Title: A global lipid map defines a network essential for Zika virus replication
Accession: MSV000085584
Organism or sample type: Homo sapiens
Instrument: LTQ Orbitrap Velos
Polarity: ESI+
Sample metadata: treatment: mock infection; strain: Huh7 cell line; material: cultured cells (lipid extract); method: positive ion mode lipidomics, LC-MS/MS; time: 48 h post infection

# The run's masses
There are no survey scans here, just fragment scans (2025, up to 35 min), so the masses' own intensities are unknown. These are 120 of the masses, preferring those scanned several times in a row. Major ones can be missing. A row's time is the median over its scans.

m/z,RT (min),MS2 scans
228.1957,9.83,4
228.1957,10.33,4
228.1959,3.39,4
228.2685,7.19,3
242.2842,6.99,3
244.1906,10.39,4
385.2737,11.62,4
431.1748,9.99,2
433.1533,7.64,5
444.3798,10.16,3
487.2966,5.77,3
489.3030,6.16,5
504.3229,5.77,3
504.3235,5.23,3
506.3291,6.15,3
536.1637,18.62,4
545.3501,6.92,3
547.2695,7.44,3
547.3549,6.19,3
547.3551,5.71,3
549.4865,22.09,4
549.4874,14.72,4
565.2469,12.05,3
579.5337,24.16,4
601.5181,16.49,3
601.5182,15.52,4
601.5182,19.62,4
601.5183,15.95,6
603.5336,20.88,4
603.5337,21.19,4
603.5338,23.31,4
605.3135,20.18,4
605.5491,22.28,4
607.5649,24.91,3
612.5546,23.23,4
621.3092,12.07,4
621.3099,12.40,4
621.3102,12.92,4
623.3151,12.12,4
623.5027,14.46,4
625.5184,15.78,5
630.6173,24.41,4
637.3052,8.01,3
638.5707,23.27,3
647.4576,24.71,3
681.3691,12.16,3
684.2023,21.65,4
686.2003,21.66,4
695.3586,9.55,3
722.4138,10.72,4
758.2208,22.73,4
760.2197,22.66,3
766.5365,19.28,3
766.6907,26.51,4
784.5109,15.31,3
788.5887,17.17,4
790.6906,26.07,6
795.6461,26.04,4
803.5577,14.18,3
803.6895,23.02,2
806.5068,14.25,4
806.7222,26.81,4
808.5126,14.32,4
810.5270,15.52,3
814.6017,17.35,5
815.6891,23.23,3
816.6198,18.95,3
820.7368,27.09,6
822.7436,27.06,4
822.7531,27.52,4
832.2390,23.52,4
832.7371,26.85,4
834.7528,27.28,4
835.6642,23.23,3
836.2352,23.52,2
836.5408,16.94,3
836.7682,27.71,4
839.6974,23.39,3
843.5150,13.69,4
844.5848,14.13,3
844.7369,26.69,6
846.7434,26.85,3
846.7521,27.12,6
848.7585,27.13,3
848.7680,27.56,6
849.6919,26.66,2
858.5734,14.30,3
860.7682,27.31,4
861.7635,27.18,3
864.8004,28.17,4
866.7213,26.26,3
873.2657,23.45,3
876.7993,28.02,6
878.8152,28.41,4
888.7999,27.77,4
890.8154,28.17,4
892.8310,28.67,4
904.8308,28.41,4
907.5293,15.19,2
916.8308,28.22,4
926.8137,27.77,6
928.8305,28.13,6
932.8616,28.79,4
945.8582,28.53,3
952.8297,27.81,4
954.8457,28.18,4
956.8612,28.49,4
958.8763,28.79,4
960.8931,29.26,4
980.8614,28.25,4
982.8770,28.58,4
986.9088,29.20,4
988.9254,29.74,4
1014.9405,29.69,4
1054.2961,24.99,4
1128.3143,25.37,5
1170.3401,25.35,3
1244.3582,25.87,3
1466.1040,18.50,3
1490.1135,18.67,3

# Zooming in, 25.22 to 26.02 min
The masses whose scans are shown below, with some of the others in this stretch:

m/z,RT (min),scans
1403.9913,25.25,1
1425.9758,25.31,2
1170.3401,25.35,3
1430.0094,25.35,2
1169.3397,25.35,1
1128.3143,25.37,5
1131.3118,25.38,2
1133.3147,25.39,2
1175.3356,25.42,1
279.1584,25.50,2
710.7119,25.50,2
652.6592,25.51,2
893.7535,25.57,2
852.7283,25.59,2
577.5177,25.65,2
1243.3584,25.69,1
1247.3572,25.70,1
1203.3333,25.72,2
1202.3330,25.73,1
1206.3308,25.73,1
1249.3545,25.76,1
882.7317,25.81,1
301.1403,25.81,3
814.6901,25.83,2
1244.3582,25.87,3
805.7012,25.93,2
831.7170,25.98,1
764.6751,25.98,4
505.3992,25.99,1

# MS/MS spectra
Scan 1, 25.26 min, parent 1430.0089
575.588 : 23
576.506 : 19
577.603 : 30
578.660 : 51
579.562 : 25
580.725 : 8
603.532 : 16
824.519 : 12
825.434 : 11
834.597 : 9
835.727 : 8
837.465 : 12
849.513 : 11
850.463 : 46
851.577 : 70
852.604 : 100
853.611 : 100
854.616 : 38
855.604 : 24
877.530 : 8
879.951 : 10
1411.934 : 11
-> Ion formula probably C79H147O17P2+. Another ion of the same compound would help confirm this. Much of the strong signal is not assigned to this ion.

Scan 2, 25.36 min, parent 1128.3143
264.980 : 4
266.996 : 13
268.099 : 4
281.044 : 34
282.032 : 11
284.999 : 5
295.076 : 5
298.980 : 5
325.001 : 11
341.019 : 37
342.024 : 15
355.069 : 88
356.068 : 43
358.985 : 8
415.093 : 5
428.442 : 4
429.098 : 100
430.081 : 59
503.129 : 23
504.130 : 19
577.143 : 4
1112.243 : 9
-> Reads as siloxane background ion. This scan alone may not settle the call.

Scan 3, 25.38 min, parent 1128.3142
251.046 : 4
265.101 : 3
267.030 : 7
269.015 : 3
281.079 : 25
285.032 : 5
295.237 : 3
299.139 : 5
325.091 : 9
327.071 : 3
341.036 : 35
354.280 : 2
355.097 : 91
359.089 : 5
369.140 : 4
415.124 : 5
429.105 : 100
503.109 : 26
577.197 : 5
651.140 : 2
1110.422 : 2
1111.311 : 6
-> Reads as siloxane background ion. This scan alone may not settle the call.

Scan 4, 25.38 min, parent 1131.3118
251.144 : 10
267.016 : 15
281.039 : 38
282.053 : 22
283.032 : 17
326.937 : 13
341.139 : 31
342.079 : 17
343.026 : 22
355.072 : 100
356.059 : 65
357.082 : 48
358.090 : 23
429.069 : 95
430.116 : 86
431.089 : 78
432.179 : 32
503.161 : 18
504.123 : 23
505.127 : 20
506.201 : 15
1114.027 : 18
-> Reads as siloxane background ion. This scan alone may not settle the call.

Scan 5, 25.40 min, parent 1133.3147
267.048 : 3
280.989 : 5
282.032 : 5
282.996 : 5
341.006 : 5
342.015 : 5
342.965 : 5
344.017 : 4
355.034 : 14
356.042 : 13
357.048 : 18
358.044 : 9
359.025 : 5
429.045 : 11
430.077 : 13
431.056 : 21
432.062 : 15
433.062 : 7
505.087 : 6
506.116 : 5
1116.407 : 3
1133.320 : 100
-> Reads as siloxane background ion. This scan alone may not settle the call.

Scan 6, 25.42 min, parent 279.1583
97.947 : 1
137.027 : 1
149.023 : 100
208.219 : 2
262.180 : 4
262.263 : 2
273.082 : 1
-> Likely formula C16H22O4 ([M+H]+, ion C16H23O4+).
Peaks: 149.023 C8H5O3+
Possible structures for C16H22O4 [M+H]+ (probability): Diisobutyl phthalate, CC(C)COC(=O)c1ccccc1C(=O)OCC(C)C, p=29% | Dibutyl phthalate, CCCCOC(=O)c1ccccc1C(=O)OCCCC, p=7% | Octyl hydrogen phthalate, CCCCCCCCOC(=O)c1ccccc1C(=O)O, p=6% | MEHP, CCCCC(CC)COC(=O)c1ccccc1C(=O)O, p=5% | none of these, p=53%

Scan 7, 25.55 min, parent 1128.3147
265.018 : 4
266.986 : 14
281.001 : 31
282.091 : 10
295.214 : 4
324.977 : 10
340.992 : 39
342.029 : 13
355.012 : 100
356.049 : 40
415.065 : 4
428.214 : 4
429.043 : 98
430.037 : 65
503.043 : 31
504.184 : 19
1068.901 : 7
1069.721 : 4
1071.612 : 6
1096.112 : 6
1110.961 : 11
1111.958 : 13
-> Reads as siloxane background ion. This scan alone may not settle the call.

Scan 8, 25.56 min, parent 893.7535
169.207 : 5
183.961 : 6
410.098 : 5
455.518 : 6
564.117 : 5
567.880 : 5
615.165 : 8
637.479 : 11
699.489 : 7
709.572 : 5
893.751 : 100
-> The ion is C53H101N2O8+. Another ion of the same compound would help confirm this.

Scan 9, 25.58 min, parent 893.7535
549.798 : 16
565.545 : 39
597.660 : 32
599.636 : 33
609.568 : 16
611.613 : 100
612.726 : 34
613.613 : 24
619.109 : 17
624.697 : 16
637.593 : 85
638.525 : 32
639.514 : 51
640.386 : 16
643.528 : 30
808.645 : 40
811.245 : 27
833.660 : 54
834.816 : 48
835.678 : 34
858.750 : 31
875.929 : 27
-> The ion is C53H101N2O8+. Another ion of the same compound would help confirm this.

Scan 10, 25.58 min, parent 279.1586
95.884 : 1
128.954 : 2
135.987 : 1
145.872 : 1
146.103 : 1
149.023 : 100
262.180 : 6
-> Likely formula C16H22O4 ([M+H]+, ion C16H23O4+).
Peaks: 149.023 C8H5O3+

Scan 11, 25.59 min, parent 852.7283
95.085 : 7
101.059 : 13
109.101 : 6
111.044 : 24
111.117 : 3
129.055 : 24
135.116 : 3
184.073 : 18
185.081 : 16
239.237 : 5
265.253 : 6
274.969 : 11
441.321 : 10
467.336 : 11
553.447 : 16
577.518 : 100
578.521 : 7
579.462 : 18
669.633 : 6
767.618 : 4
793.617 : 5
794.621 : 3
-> Ion formula probably C51H98NO8+.
Peaks: 95.085 C7H11+ | 101.059 C5H9O2+ | 109.101 C8H13+ | 111.044 C6H7O2+ | 129.055 C6H9O3+ | 185.081 C9H13O4+ | 239.237 C16H31O+ | 265.253 C18H33O+ | 441.321 C25H45O6+ | 467.336 C27H47O6+ | 553.447 C33H61O6+ | 577.518 C37H69O4+ | 579.462 C35H63O6+

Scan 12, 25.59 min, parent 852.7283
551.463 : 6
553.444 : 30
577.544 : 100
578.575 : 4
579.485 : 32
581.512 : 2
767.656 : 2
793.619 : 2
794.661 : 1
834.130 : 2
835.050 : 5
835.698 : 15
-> The ion is C51H98NO8+. Class: Glycerolipids. This scan alone may not settle the call.
Peaks: 553.444 C33H61O6+ | 579.485 C32H67O8+ | 835.698 C51H95O8+

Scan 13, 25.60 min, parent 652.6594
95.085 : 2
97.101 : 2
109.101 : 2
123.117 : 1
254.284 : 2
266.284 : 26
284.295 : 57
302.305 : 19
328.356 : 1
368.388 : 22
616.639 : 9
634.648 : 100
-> C42H85NO3, seen as [M+H]+: Cer 42:0;O2.
Peaks: 95.085 C7H11+ | 97.101 C7H13+ | 109.101 C8H13+ | 123.117 C9H15+ | 254.284 C17H36N+ | 266.284 C18H36N+ | 284.295 C18H38NO+ | 302.305 C18H40NO2+ | 368.388 C24H50NO+ | 616.639 C42H82NO+ | 634.648 C42H84NO2+

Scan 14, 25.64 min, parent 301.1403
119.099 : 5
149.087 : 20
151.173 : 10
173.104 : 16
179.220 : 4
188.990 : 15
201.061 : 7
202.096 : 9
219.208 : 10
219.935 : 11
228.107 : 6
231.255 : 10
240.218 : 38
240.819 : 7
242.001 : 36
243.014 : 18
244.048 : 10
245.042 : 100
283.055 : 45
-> Ion formula probably C16H22NaO4+. This scan alone may not settle the call.

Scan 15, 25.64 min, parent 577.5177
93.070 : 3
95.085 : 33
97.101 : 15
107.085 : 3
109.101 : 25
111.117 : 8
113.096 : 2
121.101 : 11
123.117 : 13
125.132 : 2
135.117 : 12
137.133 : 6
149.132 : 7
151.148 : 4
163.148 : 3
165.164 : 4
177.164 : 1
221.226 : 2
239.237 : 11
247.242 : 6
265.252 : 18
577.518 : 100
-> The ion is C37H69O4+. Class: Glycerolipids.
Peaks: 93.070 C7H9+ | 95.085 C7H11+ | 97.101 C7H13+ | 107.085 C8H11+ | 109.101 C8H13+ | 111.117 C8H15+ | 113.096 C7H13O+ | 121.101 C9H13+ | 123.117 C9H15+ | 125.132 C9H17+ | 135.117 C10H15+ | 137.133 C10H17+ | 149.132 C11H17+ | 151.148 C11H19+ | 163.148 C12H19+ | 165.164 C12H21+ | 177.164 C13H21+ | 221.226 C16H29+ | 239.237 C16H31O+ | 247.242 C18H31+ | 265.252 C18H33O+ | 577.518 C37H69O4+ (precursor)

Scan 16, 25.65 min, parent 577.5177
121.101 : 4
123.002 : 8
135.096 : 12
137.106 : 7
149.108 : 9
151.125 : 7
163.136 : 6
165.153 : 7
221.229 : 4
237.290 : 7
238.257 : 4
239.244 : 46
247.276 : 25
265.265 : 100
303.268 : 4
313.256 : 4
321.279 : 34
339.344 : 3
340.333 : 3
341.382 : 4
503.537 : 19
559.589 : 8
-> Ion formula probably C37H69O4+.

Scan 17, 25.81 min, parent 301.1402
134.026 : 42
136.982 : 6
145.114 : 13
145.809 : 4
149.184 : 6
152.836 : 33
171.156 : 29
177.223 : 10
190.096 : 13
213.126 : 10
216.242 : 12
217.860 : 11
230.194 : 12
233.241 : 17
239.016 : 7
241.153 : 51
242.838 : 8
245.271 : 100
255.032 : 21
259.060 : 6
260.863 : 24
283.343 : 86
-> Ion formula probably C16H22NaO4+. This scan alone may not settle the call.

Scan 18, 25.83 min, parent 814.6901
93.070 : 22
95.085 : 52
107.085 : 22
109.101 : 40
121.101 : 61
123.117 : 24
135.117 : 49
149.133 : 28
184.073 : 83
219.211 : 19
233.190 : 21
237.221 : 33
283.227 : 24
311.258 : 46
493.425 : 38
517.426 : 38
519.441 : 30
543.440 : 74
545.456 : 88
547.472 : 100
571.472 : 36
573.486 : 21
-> triacylglycerol; TG 48:5; C51H88O6; [M+NH4]+.
Peaks: 93.070 C7H9+ | 95.085 C7H11+ | 107.085 C8H11+ | 109.101 C8H13+ | 121.101 C9H13+ | 123.117 C9H15+ | 135.117 C10H15+ | 149.133 C11H17+ | 219.211 C16H27+ | 233.190 C16H25O+ | 237.221 C16H29O+ | 283.227 C17H31O3+ | 311.258 C19H35O3+ | 493.425 C31H57O4+ | 517.426 C33H57O4+ | 519.441 C33H59O4+ | 543.440 C35H59O4+ | 545.456 C35H61O4+ | 547.472 C35H63O4+ | 571.472 C37H63O4+ | 573.486 C37H65O4+

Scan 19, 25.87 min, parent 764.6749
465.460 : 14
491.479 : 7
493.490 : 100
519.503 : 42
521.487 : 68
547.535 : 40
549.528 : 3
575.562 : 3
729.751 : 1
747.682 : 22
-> Ion formula probably C47H90NO6+.

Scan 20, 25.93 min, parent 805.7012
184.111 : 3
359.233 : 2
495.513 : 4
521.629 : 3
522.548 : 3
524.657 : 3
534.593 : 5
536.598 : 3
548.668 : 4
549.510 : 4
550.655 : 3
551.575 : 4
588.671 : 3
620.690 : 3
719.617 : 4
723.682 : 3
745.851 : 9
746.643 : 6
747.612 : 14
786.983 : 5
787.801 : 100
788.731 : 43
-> Ion formula probably C49H93N2O6+. Another ion of the same compound would help confirm this. Much of the strong signal is not assigned to this ion.

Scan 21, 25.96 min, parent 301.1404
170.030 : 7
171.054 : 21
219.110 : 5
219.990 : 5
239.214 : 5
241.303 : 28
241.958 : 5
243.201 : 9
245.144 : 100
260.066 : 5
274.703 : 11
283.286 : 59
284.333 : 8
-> Ion formula probably C16H22NaO4+. This scan alone may not settle the call.

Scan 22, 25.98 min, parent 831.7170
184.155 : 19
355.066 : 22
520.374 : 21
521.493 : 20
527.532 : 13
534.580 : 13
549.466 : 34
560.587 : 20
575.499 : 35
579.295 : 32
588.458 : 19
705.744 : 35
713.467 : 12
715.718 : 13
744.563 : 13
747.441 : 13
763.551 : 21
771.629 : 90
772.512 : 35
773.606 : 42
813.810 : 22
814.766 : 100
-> The ion is C51H95N2O6+. Another ion of the same compound would help confirm this.

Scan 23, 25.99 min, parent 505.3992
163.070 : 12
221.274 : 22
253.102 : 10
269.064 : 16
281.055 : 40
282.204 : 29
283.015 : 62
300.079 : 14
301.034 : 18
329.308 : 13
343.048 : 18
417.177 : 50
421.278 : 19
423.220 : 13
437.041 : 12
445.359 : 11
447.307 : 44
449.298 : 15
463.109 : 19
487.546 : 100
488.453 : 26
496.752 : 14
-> Ion formula probably C30H53N2O4+. This scan alone may not settle the call.

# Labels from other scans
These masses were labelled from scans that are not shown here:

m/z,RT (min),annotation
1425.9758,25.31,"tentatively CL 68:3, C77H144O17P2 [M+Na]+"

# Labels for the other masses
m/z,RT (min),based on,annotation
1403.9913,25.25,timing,probably [M+H]+ of the molecule that gives 1425.9758 (tentatively CL 68:3)
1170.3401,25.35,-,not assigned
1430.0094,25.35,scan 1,tentatively C79H147O17P2+ (the spectrum may be mixed)
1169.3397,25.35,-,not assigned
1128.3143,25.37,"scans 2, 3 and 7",probably a siloxane background ion
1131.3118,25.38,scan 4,probably a siloxane background ion
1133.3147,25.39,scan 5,probably a siloxane background ion
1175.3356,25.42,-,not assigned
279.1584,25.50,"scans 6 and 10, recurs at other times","probably C16H22O4 [M+H]+ (perhaps background, or a peak's tail)"
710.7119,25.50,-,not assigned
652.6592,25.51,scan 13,"putatively Cer 42:0;O2, C42H85NO3 [M+H]+"
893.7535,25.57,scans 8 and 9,probably C53H101N2O8+
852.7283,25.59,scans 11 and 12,tentatively C51H98NO8+
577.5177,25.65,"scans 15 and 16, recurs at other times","C37H69O4+ (perhaps background, or a peak's tail)"
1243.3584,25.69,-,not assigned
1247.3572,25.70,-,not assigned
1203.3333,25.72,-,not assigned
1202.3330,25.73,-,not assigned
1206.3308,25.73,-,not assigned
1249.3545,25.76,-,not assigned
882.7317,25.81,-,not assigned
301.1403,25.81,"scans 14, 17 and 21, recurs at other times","tentatively C16H22NaO4+ (perhaps background, or a peak's tail)"
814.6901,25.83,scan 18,"TG 48:5, C51H88O6 [M+NH4]+"
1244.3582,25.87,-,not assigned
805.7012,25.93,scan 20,tentatively C49H93N2O6+ (the spectrum may be mixed)
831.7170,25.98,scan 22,probably C51H95N2O6+
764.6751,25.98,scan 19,tentatively C47H90NO6+
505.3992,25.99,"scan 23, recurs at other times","tentatively C30H53N2O4+ (perhaps background, or a peak's tail)"

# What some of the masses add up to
- At 25.31 min, 2 masses probably come from one molecule, tentatively CL 68:3 (C77H144O17P2): 1425.9758 [M+Na]+ and 1403.9913 [M+H]+.